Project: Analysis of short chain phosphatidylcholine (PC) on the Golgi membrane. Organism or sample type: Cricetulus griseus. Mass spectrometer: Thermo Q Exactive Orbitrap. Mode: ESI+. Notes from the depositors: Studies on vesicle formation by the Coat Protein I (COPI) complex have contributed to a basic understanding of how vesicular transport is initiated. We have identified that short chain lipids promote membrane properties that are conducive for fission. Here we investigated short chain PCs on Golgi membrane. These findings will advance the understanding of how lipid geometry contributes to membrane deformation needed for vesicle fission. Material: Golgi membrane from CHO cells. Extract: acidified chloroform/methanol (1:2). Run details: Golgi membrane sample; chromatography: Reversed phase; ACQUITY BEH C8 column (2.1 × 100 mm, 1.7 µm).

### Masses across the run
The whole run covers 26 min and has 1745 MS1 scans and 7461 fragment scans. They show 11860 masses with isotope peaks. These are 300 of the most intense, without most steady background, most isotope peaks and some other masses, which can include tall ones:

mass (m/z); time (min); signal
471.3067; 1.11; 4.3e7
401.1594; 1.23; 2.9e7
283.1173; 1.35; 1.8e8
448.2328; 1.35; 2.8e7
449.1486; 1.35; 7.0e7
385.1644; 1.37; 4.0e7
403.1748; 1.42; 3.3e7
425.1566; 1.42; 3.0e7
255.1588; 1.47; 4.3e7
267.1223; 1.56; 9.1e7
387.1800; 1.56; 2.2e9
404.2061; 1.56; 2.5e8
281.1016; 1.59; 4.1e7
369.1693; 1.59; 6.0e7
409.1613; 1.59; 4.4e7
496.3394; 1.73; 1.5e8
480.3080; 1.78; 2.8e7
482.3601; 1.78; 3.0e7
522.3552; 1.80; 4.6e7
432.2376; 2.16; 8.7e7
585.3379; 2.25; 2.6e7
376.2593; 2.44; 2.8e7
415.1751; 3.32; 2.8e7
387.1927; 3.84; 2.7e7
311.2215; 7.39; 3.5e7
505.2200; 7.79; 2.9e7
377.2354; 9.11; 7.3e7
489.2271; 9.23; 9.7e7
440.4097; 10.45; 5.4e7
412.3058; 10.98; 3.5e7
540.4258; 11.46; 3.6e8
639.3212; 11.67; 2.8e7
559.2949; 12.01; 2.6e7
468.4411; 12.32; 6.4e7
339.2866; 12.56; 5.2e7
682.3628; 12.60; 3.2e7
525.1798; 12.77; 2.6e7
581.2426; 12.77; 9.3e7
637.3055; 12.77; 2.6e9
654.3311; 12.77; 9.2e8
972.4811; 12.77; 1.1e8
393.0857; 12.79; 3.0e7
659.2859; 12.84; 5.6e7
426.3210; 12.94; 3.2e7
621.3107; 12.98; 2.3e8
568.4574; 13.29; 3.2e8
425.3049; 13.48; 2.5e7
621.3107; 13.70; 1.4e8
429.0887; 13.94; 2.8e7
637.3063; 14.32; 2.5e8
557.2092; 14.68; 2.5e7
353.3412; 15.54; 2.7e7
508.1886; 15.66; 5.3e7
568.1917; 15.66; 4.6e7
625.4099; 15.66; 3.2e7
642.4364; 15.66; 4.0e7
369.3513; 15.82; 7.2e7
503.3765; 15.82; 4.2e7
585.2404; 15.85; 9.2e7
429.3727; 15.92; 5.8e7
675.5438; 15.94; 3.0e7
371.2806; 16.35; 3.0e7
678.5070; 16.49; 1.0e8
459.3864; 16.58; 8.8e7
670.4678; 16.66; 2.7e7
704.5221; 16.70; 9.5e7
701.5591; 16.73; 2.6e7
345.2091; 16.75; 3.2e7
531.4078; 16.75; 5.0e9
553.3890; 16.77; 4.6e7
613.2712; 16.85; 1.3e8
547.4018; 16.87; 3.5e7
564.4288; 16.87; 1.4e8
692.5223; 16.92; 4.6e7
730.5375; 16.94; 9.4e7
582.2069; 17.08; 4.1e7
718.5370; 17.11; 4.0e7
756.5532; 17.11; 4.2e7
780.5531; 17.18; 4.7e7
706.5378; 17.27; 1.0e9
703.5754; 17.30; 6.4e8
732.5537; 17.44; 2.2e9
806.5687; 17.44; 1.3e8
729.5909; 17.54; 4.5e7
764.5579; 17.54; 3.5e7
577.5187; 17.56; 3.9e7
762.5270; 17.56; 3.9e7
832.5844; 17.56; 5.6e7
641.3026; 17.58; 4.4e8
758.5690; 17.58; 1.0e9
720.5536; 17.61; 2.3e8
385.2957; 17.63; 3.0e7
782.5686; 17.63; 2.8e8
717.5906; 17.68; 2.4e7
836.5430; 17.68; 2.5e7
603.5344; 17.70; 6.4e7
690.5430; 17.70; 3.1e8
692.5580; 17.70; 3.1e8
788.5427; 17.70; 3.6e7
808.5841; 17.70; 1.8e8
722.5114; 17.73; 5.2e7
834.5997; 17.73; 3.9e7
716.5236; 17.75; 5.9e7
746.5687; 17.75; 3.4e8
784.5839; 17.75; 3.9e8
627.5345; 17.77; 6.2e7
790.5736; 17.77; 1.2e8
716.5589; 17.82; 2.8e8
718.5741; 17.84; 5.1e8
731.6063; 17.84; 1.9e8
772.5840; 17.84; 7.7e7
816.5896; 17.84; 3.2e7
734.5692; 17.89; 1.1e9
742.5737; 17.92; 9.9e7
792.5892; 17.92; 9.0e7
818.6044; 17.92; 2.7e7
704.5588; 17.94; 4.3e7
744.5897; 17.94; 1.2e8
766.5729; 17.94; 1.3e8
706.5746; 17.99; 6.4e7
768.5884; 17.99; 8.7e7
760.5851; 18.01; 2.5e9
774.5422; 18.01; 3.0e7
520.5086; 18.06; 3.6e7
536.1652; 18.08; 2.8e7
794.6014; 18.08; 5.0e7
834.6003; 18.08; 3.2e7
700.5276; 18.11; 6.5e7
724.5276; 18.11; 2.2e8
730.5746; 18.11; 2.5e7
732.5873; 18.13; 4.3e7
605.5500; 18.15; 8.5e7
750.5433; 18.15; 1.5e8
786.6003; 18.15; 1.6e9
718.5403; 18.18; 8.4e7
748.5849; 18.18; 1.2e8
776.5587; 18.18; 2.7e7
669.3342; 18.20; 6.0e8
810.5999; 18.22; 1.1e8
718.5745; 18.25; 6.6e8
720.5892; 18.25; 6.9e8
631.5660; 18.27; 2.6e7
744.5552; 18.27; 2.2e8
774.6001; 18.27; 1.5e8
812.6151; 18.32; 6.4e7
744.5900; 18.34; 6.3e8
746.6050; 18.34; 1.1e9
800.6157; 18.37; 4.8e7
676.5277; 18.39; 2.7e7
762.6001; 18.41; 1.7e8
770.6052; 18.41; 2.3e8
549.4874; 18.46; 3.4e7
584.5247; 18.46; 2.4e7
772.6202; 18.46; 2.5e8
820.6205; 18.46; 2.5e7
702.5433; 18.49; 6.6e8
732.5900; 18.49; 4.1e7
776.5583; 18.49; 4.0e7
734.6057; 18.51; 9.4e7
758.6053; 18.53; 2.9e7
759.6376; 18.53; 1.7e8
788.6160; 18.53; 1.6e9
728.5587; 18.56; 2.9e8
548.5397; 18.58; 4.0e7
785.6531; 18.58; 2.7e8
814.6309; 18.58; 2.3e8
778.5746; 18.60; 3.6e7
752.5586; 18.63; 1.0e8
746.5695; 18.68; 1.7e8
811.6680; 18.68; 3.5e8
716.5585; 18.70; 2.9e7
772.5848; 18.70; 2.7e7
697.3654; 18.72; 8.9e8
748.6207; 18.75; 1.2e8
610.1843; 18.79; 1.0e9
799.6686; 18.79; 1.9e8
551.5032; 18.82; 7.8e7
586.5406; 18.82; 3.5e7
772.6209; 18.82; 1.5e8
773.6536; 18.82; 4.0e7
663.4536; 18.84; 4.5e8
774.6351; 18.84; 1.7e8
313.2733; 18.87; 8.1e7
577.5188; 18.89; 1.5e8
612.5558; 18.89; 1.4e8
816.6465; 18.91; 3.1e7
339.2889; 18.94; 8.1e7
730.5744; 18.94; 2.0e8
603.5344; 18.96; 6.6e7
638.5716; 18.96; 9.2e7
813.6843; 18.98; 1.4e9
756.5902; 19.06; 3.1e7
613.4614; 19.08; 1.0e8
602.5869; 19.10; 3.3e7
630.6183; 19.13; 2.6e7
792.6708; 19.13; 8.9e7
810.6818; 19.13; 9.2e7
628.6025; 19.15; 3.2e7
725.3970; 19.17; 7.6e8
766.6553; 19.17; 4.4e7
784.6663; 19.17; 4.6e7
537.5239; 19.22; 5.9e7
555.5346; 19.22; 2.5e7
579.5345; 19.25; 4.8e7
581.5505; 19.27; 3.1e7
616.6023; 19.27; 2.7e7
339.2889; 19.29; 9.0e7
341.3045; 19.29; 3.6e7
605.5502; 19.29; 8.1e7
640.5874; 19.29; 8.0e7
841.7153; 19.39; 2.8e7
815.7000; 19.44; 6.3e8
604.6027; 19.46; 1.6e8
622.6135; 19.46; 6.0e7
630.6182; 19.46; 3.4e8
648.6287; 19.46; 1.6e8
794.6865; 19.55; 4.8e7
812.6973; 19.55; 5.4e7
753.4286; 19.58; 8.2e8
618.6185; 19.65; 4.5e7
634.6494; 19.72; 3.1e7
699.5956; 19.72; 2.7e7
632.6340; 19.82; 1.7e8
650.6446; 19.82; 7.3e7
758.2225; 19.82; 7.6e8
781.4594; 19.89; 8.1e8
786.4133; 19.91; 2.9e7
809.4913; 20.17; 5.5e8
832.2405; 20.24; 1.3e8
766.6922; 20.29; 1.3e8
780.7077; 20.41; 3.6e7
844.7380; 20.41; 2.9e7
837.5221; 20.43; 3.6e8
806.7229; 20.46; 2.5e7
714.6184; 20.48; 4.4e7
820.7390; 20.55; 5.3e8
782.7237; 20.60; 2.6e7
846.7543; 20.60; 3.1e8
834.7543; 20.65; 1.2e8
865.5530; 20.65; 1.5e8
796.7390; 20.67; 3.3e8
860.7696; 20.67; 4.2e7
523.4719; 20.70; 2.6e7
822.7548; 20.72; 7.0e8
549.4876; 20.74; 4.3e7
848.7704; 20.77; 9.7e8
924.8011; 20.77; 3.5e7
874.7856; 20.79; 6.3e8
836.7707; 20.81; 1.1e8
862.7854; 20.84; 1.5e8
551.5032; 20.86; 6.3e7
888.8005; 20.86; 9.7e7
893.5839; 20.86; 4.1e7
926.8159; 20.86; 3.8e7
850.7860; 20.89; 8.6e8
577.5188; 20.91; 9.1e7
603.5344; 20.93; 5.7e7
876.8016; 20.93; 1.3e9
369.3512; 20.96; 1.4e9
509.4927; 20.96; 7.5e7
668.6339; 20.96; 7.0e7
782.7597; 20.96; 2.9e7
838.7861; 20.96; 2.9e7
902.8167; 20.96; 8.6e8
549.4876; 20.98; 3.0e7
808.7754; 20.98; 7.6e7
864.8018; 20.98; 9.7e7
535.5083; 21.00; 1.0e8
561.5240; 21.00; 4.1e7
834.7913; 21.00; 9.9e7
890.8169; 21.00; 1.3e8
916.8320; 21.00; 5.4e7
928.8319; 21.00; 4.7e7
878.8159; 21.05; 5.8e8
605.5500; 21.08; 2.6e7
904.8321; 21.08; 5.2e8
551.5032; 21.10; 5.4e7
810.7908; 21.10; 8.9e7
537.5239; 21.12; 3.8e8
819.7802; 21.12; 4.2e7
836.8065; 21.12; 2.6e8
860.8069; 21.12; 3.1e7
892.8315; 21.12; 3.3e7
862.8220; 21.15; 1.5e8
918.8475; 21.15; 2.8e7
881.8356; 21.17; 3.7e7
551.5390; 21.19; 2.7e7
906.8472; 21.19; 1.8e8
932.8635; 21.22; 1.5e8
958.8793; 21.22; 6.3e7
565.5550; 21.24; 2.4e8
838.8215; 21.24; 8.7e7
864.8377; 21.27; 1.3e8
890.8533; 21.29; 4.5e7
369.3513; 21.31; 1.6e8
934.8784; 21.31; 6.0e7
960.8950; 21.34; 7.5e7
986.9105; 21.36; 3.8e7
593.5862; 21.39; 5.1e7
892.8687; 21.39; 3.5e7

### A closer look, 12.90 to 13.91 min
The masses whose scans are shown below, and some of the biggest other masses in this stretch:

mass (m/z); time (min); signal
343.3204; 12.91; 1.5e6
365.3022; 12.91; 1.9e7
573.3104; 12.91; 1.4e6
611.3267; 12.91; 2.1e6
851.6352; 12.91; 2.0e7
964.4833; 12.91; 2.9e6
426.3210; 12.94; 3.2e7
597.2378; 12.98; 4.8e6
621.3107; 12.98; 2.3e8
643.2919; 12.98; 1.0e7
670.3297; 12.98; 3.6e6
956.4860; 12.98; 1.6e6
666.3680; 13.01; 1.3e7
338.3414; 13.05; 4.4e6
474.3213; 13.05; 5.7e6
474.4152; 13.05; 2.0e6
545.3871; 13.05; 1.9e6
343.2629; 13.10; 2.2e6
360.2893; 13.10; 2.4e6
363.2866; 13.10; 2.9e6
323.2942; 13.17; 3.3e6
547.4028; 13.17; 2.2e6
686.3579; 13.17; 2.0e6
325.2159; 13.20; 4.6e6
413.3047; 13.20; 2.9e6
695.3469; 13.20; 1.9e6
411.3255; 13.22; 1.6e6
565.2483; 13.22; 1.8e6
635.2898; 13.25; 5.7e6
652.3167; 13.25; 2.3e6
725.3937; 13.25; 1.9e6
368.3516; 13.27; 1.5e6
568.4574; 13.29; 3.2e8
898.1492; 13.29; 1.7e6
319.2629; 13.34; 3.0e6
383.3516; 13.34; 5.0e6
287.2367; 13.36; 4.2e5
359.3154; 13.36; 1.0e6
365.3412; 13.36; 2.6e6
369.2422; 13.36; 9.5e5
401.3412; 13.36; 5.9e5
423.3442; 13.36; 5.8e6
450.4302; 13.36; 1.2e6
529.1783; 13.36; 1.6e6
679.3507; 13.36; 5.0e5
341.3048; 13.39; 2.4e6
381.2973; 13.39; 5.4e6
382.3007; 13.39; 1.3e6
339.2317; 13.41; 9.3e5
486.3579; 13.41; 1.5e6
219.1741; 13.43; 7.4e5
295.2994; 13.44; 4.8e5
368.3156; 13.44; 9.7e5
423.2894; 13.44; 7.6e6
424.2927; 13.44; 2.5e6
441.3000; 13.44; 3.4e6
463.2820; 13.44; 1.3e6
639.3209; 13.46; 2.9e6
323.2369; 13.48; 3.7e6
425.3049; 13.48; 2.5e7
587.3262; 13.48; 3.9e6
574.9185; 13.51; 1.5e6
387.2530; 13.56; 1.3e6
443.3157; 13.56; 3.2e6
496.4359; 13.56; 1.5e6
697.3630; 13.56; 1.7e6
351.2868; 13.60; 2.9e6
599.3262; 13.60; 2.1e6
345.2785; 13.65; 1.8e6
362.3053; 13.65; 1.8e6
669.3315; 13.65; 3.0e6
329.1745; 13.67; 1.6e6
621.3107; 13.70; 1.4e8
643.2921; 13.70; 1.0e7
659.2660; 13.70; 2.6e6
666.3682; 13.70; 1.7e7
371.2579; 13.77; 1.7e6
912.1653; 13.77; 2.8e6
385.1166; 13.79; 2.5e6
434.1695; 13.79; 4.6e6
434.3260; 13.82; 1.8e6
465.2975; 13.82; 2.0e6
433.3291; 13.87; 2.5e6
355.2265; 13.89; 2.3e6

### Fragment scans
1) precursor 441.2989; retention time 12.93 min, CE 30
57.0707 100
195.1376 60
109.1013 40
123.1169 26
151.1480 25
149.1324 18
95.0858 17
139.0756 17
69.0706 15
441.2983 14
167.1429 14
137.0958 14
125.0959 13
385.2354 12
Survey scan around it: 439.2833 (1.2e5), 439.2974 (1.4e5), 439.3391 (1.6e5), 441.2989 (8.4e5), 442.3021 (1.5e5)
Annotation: Fragments with one fitting formula: 151.1480 C11H19+, 149.1324 C11H17+, 125.0959 C8H13O+, 109.1013 C8H13+, 95.0858 C7H11+, 69.0706 C5H9+.

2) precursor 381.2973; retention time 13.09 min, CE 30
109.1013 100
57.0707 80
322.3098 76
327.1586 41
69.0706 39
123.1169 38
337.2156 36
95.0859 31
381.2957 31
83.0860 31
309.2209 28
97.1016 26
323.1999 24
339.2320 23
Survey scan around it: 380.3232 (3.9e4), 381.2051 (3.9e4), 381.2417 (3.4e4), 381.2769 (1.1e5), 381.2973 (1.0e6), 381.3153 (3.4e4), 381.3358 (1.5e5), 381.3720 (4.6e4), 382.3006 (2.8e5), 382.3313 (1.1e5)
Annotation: Fragments with one fitting formula: 109.1013 C8H13+, 97.1016 C7H13+, 95.0859 C7H11+, 83.0860 C6H11+, 69.0706 C5H9+.

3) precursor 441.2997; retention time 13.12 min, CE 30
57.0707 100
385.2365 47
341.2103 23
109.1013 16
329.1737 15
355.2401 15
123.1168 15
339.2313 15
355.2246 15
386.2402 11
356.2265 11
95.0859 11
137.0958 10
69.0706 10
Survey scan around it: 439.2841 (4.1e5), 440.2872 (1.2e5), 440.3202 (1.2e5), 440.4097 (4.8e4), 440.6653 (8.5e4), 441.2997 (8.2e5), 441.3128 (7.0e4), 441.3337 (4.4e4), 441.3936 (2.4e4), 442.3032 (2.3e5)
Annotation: Likely formula C28H40O4 ([M+H]+, ion C28H41O4+). This scan alone may not settle the call. (p = 0.77).
Fragment ions:
- 339.2313 C23H31O2+
- 137.0958 C9H13O+
- 109.1013 C8H13+
- 95.0859 C7H11+
- 69.0706 C5H9+
- 57.0707 C4H9+

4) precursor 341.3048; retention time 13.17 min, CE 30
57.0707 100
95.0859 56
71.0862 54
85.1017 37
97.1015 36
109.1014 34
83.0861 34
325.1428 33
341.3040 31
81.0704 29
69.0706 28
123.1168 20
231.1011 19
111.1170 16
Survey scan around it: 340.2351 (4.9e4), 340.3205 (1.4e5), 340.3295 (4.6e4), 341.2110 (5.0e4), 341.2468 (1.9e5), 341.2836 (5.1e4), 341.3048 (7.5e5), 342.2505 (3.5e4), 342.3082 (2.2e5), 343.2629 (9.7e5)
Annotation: Probably MG 18:0, C21H42O4, as [M+H-H2O]+. (p = 0.78).
Fragment ions:
- 341.3040 C21H41O3+ (precursor)
- 111.1170 C8H15+
- 109.1014 C8H13+
- 97.1015 C7H13+
- 95.0859 C7H11+
- 85.1017 C6H13+
- 83.0861 C6H11+
- 81.0704 C6H9+
- 71.0862 C5H11+
- 69.0706 C5H9+
- 57.0707 C4H9+

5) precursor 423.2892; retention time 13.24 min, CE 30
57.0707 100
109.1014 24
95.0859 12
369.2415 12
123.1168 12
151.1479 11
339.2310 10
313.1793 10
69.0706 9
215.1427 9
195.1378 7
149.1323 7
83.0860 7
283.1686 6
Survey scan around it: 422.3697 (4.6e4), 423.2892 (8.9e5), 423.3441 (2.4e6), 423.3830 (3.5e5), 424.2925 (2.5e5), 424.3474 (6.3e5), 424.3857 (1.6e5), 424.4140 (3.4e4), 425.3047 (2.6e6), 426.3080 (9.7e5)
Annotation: Tentative composition C28H39O3+. (p = 0.77) The spectrum may be mixed.
Fragment ions:
- 313.1793 C20H25O3+
- 215.1427 C15H19O+
- 195.1378 C12H19O2+
- 151.1479 C11H19+
- 149.1323 C11H17+
- 109.1014 C8H13+
- 95.0859 C7H11+
- 83.0860 C6H11+
- 69.0706 C5H9+
- 57.0707 C4H9+

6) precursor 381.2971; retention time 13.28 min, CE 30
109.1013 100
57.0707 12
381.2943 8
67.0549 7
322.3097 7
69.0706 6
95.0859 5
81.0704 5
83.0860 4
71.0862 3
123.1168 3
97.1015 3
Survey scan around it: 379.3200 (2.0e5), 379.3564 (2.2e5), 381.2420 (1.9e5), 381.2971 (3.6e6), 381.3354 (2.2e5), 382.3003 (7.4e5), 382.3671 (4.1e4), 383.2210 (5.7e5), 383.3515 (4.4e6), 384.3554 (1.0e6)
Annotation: Probably MG 18:0, C21H42O4, as [M+Na]+. This ion alone may not settle the call. (p = 0.89).
Fragment ions:
- 381.2943 C21H42NaO4+ (precursor)
- 109.1013 C8H13+
- 95.0859 C7H11+
- 83.0860 C6H11+
- 81.0704 C6H9+
- 69.0706 C5H9+
- 67.0549 C5H7+
- 57.0707 C4H9+

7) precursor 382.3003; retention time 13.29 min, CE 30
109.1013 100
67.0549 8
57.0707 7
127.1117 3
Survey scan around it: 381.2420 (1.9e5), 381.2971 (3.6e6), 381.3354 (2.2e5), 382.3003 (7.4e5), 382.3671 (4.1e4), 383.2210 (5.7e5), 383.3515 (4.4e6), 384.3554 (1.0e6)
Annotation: Fragments with one fitting formula: 109.1013 C8H13+, 67.0549 C5H7+.

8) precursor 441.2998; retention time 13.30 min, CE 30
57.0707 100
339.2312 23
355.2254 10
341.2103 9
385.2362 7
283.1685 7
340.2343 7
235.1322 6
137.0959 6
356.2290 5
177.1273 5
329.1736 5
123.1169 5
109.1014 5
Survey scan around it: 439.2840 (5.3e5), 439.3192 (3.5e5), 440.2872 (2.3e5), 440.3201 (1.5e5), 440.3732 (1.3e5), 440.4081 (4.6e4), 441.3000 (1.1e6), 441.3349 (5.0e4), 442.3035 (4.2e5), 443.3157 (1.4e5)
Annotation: Likely formula C28H40O4 ([M+H]+, ion C28H41O4+). (p = 0.82).
Fragment ions:
- 339.2312 C23H31O2+
- 177.1273 C12H17O+
- 137.0959 C9H13O+
- 109.1014 C8H13+
- 57.0707 C4H9+

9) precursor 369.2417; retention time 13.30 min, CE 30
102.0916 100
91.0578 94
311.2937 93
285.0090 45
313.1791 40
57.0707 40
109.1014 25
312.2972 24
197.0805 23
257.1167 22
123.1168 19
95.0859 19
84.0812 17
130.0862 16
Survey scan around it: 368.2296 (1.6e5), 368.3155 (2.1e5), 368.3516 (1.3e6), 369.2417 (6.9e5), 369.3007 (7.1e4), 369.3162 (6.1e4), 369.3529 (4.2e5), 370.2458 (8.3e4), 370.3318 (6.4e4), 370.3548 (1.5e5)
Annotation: Neutral losses: C4H8 to 313.1791. Fragments with one fitting formula: 130.0862 C6H12NO2+, 109.1014 C8H13+, 102.0916 C5H12NO+, 95.0859 C7H11+, 84.0812 C5H10N+.

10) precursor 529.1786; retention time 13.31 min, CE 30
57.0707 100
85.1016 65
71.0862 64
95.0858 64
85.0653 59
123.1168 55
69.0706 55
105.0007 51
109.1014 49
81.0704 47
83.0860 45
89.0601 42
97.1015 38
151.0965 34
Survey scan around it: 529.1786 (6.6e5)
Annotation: Fragments with one fitting formula: 109.1014 C8H13+, 97.1015 C7H13+, 95.0858 C7H11+, 89.0601 C4H9O2+, 85.1016 C6H13+, 85.0653 C5H9O+, 83.0860 C6H11+, 81.0704 C6H9+, 71.0862 C5H11+, 69.0706 C5H9+.

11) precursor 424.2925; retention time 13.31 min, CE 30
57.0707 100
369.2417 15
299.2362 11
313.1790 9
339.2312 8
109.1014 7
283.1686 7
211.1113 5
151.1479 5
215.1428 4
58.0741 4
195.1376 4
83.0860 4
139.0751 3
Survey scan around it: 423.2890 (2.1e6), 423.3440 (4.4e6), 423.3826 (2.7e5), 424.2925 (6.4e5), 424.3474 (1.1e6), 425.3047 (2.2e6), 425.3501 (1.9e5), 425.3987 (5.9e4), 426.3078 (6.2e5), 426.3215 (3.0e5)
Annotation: Tentative composition C28H39O3+. The selected precursor is its M+1 isotope peak. (p = 0.74) The spectrum may be mixed.

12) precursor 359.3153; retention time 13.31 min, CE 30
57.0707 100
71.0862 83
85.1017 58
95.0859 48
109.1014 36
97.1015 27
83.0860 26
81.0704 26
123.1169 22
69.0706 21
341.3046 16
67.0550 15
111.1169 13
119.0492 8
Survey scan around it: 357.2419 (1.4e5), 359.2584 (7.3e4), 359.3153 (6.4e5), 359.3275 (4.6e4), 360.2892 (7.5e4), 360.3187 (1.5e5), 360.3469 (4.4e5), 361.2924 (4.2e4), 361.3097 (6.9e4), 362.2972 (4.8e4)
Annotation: Elutes with scan 6, and the two masses fit one molecule, C21H42O4, as [M+Na]+ there and [M+H]+ here. C21H42O4, seen as [M+H]+: MG 18:0. Compound class: monoacylglycerol.
Fragment ions:
- 341.3046 C21H41O3+ (H2O lost)
- 111.1169 C8H15+
- 109.1014 C8H13+
- 97.1015 C7H13+
- 95.0859 C7H11+
- 85.1017 C6H13+
- 83.0860 C6H11+
- 81.0704 C6H9+
- 71.0862 C5H11+
- 69.0706 C5H9+
- 67.0550 C5H7+
- 57.0707 C4H9+

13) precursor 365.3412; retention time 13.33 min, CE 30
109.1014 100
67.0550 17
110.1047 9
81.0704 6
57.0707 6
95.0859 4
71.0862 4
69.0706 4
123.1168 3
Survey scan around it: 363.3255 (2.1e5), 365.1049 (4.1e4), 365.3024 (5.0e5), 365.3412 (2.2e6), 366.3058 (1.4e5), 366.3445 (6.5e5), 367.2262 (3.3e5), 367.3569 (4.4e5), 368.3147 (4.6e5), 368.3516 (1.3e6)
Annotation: Composition C24H45O2+; not identified further. (p = 0.97).
Fragment ions:
- 109.1014 C8H13+
- 95.0859 C7H11+
- 81.0704 C6H9+
- 67.0550 C5H7+
- 57.0707 C4H9+

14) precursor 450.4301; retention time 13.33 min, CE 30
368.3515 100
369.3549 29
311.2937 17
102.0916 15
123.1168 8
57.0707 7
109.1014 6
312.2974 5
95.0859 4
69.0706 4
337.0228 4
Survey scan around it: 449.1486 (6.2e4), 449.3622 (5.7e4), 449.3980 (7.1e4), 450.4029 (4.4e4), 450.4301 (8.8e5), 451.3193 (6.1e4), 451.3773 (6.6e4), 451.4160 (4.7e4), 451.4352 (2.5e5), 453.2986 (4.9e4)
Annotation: Composition C29H56NO2+; not identified further.

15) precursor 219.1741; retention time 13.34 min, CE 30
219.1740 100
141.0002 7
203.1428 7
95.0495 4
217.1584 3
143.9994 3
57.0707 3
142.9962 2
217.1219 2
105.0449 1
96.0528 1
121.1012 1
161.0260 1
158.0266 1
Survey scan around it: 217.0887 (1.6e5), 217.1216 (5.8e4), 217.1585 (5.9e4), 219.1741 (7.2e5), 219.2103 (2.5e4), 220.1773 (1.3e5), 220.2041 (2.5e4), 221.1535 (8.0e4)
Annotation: Tentative composition C15H23O+.

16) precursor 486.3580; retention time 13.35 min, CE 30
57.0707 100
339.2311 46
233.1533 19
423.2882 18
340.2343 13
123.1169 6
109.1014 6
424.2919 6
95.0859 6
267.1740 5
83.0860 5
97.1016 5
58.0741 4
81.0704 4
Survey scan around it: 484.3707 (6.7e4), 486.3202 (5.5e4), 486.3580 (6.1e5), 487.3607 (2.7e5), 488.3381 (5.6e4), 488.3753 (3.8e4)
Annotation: Tentative composition C30H48NO4+. (p = 0.64).
Fragment ions:
- 267.1740 C19H23O+
- 233.1533 C15H21O2+
- 109.1014 C8H13+
- 97.1016 C7H13+
- 95.0859 C7H11+
- 83.0860 C6H11+
- 81.0704 C6H9+
- 57.0707 C4H9+

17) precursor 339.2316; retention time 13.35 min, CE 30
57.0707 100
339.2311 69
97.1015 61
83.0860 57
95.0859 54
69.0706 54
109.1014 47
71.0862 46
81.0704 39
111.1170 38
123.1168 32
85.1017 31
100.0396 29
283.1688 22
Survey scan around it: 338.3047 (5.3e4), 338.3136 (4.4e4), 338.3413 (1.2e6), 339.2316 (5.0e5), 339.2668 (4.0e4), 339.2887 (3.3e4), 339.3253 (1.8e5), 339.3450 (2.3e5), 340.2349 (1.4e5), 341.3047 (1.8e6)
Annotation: Tentative composition C23H31O2+. This spectrum alone may not be enough to confirm it. (p = 0.75) The spectrum may be mixed.
Fragment ions:
- 339.2311 C23H31O2+ (precursor)
- 283.1688 C19H23O2+ (C4H8 lost)
- 111.1170 C8H15+
- 109.1014 C8H13+
- 97.1015 C7H13+
- 95.0859 C7H11+
- 85.1017 C6H13+
- 83.0860 C6H11+
- 81.0704 C6H9+
- 71.0862 C5H11+
- 69.0706 C5H9+
- 57.0707 C4H9+

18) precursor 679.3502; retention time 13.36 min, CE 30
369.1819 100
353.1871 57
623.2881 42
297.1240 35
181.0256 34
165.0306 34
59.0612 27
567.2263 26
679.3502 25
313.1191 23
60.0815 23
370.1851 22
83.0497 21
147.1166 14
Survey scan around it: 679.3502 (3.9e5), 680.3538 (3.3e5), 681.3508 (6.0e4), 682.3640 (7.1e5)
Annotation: Neutral losses: C4H8 to 623.2881. Fragments with one fitting formula: 147.1166 C11H15+, 83.0497 C5H7O+.

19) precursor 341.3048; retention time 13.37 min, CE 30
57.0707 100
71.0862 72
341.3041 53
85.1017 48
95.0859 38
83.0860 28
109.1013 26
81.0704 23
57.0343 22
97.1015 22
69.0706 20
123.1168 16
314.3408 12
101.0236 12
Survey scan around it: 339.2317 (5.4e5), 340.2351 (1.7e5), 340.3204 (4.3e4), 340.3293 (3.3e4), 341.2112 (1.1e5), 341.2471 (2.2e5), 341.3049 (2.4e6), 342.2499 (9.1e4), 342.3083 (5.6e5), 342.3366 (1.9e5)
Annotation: Composition C21H41O3+; not identified further. (p = 1.00). Likely class: Glycerolipids.
Fragment ions:
- 341.3041 C21H41O3+ (precursor)
- 109.1013 C8H13+
- 101.0236 C4H5O3+
- 97.1015 C7H13+
- 95.0859 C7H11+
- 85.1017 C6H13+
- 83.0860 C6H11+
- 81.0704 C6H9+
- 71.0862 C5H11+
- 69.0706 C5H9+
- 57.0707 C4H9+
- 57.0343 C3H5O+

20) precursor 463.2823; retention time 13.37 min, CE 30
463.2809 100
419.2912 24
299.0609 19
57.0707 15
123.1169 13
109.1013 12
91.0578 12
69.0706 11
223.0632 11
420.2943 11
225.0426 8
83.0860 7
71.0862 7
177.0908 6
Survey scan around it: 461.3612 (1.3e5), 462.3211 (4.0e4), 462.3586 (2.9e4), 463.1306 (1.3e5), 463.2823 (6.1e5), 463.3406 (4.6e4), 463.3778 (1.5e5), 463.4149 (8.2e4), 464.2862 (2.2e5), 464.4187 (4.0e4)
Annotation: This mass peaks at the same time as that of scan 3, and together they fit one molecule, C28H40O4, as [M+H]+ there and [M+Na]+ here. The ion is then C28H40NaO4+.
Fragment ions:
- 463.2809 C28H40NaO4+ (precursor)
- 177.0908 C11H13O2+
- 109.1013 C8H13+
- 83.0860 C6H11+
- 71.0862 C5H11+
- 69.0706 C5H9+
- 57.0707 C4H9+

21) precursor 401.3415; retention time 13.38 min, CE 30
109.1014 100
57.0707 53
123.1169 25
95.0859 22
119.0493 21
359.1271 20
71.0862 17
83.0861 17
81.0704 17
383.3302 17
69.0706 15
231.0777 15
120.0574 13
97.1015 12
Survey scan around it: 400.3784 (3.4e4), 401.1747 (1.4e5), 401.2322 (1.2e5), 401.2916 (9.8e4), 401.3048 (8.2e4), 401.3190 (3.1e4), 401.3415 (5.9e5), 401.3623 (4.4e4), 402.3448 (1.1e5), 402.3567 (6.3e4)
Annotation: Likely formula C27H44O2 ([M+H]+, ion C27H45O2+). (p = 0.83).
Fragment ions:
- 383.3302 C27H43O+ (H2O lost)
- 120.0574 C8H8O+•
- 119.0493 C8H7O+
- 109.1014 C8H13+
- 97.1015 C7H13+
- 95.0859 C7H11+
- 83.0861 C6H11+
- 81.0704 C6H9+
- 71.0862 C5H11+
- 69.0706 C5H9+
- 57.0707 C4H9+
Ranked candidates for C27H44O2 [M+H]+:
- CC(C)CCCC(C)C1CCC2C3CCC45OC4C(=O)CCC5(C)C3CCC12C (0.07)
- Gefarnate, CC(C)=CCCC(C)=CCCC(C)=CCCC(=O)OCC=C(C)CCC=C(C)C (0.06)
- CC(C)CCCC(C)C1CCC2C3CC45COC(=O)C4CCC5(C)C3CCC12C (0.04)
- CC(C)CCCC(C)C1CCC2(C)C3CC=C4OC(=O)CCC4(C)C3CCC12C (0.03)
- something else (0.80)

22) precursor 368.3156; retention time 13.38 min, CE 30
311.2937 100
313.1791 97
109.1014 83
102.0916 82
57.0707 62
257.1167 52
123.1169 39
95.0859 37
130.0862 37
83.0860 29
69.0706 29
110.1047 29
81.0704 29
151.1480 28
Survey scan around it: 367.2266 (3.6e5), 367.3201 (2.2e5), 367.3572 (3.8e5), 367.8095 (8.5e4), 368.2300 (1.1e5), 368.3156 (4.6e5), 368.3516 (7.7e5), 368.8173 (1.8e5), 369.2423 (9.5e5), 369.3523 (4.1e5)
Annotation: Composition C22H42NO3+; not identified further. (p = 0.97) The spectrum may be mixed.
Fragment ions:
- 151.1480 C11H19+
- 130.0862 C6H12NO2+
- 109.1014 C8H13+
- 102.0916 C5H12NO+
- 95.0859 C7H11+
- 83.0860 C6H11+
- 81.0704 C6H9+
- 69.0706 C5H9+
- 57.0707 C4H9+

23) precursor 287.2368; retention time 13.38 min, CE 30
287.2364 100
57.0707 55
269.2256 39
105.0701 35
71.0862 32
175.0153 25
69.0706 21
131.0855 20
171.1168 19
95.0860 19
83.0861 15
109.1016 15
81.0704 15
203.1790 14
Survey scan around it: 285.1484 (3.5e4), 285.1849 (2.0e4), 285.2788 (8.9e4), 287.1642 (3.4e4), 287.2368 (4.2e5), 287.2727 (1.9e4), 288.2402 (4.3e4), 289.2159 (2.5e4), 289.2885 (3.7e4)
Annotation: Composition C20H31O+; not identified further. (p = 1.00).
Fragment ions:
- 287.2364 C20H31O+ (precursor)
- 203.1790 C15H23+ (C5H8O lost)
- 171.1168 C13H15+
- 131.0855 C10H11+
- 109.1016 C8H13+
- 105.0701 C8H9+
- 95.0860 C7H11+
- 83.0861 C6H11+
- 81.0704 C6H9+
- 71.0862 C5H11+
- 69.0706 C5H9+
- 57.0707 C4H9+

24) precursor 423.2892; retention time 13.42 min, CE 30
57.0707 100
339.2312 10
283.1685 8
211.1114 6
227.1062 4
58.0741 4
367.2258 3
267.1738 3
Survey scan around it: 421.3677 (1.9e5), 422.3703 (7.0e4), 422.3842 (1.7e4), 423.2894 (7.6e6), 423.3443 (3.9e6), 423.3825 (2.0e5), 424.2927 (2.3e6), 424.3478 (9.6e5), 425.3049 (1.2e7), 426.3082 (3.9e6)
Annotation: Composition C28H39O3+; not identified further. (p = 0.90).
Fragment ions:
- 227.1062 C15H15O2+
- 211.1114 C15H15O+
- 57.0707 C4H9+
Ranked candidates for C28H38O3 [M+H]+:
- CC(C)(C)C1=CC(=C2C=C(C(C)(C)C)C(=O)C(C(C)(C)C=O)=C2)C=C(C(C)(C)C)C1=O (in silico) (0.12)
- something else (0.88)

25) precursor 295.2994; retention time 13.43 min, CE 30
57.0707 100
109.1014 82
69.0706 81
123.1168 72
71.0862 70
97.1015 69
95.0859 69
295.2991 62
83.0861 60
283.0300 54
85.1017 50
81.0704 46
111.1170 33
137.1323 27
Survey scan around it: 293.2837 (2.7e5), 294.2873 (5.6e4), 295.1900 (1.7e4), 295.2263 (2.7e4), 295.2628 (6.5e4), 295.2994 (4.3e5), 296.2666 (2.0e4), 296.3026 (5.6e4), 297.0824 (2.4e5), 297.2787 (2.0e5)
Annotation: Composition C20H39O+; not identified further. (p = 0.99).
Fragment ions:
- 295.2991 C20H39O+ (precursor)
- 137.1323 C10H17+
- 111.1170 C8H15+
- 109.1014 C8H13+
- 97.1015 C7H13+
- 95.0859 C7H11+
- 85.1017 C6H13+
- 83.0861 C6H11+
- 81.0704 C6H9+
- 71.0862 C5H11+
- 69.0706 C5H9+
- 57.0707 C4H9+

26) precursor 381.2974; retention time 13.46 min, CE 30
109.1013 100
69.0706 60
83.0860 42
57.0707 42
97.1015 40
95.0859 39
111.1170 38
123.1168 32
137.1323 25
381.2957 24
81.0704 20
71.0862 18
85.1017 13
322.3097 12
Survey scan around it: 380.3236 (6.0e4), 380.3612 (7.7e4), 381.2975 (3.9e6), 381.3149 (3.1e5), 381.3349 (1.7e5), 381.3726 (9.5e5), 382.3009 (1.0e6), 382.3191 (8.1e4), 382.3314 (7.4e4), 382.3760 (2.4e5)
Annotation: Tentatively the lipid MG 18:0 (C21H42O4, [M+Na]+). (p = 0.54).
Fragment ions:
- 381.2957 C21H42NaO4+ (precursor)
- 137.1323 C10H17+
- 111.1170 C8H15+
- 109.1013 C8H13+
- 97.1015 C7H13+
- 95.0859 C7H11+
- 85.1017 C6H13+
- 83.0860 C6H11+
- 81.0704 C6H9+
- 71.0862 C5H11+
- 69.0706 C5H9+
- 57.0707 C4H9+

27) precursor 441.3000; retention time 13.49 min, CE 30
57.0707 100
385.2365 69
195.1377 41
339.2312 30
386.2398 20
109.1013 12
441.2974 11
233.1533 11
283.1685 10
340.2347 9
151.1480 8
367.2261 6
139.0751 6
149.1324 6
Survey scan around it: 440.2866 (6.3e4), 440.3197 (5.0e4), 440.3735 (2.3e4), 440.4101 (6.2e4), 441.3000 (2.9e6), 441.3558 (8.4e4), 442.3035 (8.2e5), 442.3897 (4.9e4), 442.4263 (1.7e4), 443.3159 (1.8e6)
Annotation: Likely formula C28H40O4 ([M+H]+, ion C28H41O4+). (p = 0.82).
Fragment ions:
- 441.2974 C28H41O4+ (precursor)
- 367.2261 C24H31O3+ (C4H10O lost)
- 233.1533 C15H21O2+
- 195.1377 C12H19O2+
- 151.1480 C11H19+
- 149.1324 C11H17+
- 139.0751 C8H11O2+
- 109.1013 C8H13+
- 57.0707 C4H9+

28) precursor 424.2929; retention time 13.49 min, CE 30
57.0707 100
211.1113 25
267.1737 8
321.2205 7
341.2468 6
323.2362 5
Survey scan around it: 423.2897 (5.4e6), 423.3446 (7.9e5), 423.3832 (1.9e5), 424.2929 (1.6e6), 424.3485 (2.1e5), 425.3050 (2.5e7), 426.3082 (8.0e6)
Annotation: Tentative composition C28H39O3+. The selected precursor is its M+1 isotope peak. (p = 0.87)

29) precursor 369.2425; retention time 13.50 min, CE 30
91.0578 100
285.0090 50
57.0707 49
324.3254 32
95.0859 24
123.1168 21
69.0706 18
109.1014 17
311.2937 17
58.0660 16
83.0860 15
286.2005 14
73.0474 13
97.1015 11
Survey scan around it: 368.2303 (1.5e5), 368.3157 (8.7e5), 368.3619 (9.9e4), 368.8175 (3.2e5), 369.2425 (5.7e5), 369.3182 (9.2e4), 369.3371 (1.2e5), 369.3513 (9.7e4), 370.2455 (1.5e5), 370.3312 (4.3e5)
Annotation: Tentative composition C24H33O3+. This spectrum alone may not be enough to confirm it. Some main peaks are unassigned, so the spectrum may be mixed. The spectrum may be mixed.

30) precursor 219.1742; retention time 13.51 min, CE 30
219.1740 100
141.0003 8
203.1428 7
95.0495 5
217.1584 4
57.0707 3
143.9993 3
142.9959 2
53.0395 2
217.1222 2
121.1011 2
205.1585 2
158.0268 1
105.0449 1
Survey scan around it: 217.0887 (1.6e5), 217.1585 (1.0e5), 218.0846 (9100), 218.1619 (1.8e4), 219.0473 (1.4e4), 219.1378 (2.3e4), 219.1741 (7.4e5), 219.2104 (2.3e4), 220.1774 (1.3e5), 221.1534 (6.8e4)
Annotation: Tentative composition C15H23O+.

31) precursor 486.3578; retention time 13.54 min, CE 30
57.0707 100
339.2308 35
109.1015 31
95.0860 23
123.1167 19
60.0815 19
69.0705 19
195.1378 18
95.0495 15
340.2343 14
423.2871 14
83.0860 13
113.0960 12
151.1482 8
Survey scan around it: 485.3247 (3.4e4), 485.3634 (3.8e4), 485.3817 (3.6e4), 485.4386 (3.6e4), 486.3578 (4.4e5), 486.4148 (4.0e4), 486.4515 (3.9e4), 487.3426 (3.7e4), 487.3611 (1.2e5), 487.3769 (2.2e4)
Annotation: Tentative composition C30H48NO4+. (p = 0.64).
Fragment ions:
- 195.1378 C12H19O2+
- 151.1482 C11H19+
- 113.0960 C7H13O+
- 109.1015 C8H13+
- 95.0860 C7H11+
- 95.0495 C6H7O+
- 83.0860 C6H11+
- 69.0705 C5H9+
- 57.0707 C4H9+

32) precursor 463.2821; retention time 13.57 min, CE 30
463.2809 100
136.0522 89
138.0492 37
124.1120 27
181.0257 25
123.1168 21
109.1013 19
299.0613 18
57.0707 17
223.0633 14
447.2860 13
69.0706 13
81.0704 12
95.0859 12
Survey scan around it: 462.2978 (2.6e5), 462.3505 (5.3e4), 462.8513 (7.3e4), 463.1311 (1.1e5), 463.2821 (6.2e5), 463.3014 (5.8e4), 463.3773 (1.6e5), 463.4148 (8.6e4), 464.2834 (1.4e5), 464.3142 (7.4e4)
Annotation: This mass peaks at the same time as that of scan 3, and together they fit one molecule, C28H40O4, as [M+H]+ there and [M+Na]+ here. That would make the ion C28H40NaO4+.
Fragment ions:
- 463.2809 C28H40NaO4+ (precursor)
- 181.0257 C10H6NaO2+
- 136.0522 C8H8O2+•
- 109.1013 C8H13+
- 95.0859 C7H11+
- 81.0704 C6H9+
- 69.0706 C5H9+
- 57.0707 C4H9+

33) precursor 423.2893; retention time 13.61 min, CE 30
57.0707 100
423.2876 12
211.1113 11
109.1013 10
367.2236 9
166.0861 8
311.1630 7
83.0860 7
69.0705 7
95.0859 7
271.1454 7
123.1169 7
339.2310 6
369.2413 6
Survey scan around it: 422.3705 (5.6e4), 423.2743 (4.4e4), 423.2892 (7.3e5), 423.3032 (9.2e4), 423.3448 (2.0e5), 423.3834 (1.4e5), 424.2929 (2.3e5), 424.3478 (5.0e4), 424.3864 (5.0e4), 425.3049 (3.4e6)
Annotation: Tentative composition C28H39O3+. (p = 0.77).
Fragment ions:
- 423.2876 C28H39O3+ (precursor)
- 211.1113 C15H15O+
- 109.1013 C8H13+
- 95.0859 C7H11+
- 83.0860 C6H11+
- 69.0705 C5H9+
- 57.0707 C4H9+

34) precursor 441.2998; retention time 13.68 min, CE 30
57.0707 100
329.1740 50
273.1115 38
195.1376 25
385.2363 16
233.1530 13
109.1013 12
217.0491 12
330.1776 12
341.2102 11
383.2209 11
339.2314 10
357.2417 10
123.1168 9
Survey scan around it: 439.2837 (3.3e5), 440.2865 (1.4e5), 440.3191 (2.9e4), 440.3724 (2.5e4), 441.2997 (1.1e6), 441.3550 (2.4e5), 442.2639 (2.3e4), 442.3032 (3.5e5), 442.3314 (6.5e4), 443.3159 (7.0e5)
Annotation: Tentative composition C28H41O4+.

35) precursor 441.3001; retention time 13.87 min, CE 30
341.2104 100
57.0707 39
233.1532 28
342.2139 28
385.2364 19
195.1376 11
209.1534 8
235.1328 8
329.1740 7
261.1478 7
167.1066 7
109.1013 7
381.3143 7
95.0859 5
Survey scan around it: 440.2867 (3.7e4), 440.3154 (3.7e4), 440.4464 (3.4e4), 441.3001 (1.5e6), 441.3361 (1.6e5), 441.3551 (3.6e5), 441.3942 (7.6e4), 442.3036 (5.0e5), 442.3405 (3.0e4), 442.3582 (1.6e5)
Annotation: Tentative composition C28H41O4+.

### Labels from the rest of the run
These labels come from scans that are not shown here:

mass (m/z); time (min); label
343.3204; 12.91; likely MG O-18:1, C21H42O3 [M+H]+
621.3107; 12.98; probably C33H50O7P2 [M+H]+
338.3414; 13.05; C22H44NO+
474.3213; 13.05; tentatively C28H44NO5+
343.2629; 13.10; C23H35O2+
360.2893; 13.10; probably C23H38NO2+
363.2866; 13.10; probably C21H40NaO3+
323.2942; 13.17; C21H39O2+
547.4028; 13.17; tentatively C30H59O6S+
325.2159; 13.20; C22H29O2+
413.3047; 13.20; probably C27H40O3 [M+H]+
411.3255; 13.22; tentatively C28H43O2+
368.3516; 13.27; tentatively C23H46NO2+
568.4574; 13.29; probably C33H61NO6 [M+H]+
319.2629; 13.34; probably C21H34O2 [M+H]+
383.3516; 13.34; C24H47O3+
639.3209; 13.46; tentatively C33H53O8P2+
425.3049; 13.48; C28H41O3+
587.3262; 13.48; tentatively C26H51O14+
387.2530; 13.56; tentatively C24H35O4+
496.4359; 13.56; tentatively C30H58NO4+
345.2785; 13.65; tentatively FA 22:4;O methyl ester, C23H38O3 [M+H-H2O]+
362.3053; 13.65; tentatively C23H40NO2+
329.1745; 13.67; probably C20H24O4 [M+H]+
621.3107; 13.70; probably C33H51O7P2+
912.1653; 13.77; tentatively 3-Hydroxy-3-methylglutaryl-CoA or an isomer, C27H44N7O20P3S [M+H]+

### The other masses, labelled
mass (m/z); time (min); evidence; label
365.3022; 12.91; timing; probably [M+Na]+ of the molecule that gives 343.3204 (likely MG O-18:1)
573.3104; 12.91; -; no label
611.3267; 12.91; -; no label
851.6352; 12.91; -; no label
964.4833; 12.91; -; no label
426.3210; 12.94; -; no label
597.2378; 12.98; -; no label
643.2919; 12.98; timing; probably [M+Na]+ of the molecule that gives 621.3107 (C33H50O7P2)
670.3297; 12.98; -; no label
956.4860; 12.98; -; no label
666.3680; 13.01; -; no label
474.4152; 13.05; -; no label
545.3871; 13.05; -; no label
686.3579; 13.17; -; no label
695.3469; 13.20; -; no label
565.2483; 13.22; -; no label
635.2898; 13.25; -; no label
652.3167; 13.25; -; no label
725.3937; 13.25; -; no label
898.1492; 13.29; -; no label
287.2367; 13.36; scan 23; C20H31O+
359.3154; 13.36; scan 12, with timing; probably [M+H]+ of the molecule that gives 381.2973 (likely MG 18:0)
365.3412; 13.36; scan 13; C24H45O2+
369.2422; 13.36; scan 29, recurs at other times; tentatively C24H33O3+ (the spectrum may be mixed) (perhaps background, or a peak's tail)
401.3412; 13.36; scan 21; probably C27H44O2 [M+H]+
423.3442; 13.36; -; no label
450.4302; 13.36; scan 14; probably C29H56NO2+
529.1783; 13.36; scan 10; no label
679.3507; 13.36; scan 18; no label
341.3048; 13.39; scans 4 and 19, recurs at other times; likely MG 18:0, C21H42O4 [M+H-H2O]+ (perhaps background, or a peak's tail)
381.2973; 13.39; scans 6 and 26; likely MG 18:0, C21H42O4 [M+Na]+
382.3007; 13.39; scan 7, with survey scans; probably an isotope peak of 381.2973
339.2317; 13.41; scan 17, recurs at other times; tentatively C23H31O2+ (the spectrum may be mixed) (perhaps background, or a peak's tail)
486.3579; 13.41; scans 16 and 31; tentatively C30H48NO4+
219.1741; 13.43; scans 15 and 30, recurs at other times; tentatively C15H23O+ (perhaps background, or a peak's tail)
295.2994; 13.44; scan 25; C20H39O+
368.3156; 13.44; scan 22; C22H42NO3+ (the spectrum may be mixed)
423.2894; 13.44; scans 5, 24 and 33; tentatively C28H39O3+ (the spectrum may be mixed)
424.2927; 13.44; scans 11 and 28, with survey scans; probably an isotope peak of 423.2894
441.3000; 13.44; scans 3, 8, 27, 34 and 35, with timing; probably [M+H]+ of the molecule that gives 463.2820 (C28H40O4)
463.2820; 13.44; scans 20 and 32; probably C28H40O4 [M+Na]+
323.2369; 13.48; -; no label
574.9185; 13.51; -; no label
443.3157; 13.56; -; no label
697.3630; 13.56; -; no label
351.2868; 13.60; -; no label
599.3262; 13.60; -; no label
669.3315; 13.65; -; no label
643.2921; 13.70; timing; probably [M+Na]+ of the molecule that gives 621.3107 (C33H50O7P2)
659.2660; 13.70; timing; probably [M+K]+ of the molecule that gives 621.3107 (C33H50O7P2)
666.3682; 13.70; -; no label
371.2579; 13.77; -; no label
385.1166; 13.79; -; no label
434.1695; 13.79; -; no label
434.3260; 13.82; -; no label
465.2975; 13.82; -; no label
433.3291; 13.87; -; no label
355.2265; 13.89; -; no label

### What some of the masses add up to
- At 12.91 min, 2 masses probably come from one molecule, likely MG O-18:1 (C21H42O3): 343.3204 [M+H]+ and 365.3022 [M+Na]+.
- At 12.98 min, 2 masses probably come from one molecule, C33H50O7P2: 621.3107 [M+H]+ and 643.2919 [M+Na]+.
- At 13.39 min, 2 masses probably come from one molecule, likely MG 18:0 (C21H42O4): 381.2973 [M+Na]+ and 359.3154 [M+H]+.
- At 13.44 min, 2 masses probably come from one molecule, C28H40O4: 463.2820 [M+Na]+ and 441.3000 [M+H]+.
- At 13.70 min, 3 masses probably come from one molecule, C33H50O7P2: 621.3107 [M+H]+, 643.2921 [M+Na]+ and 659.2660 [M+K]+.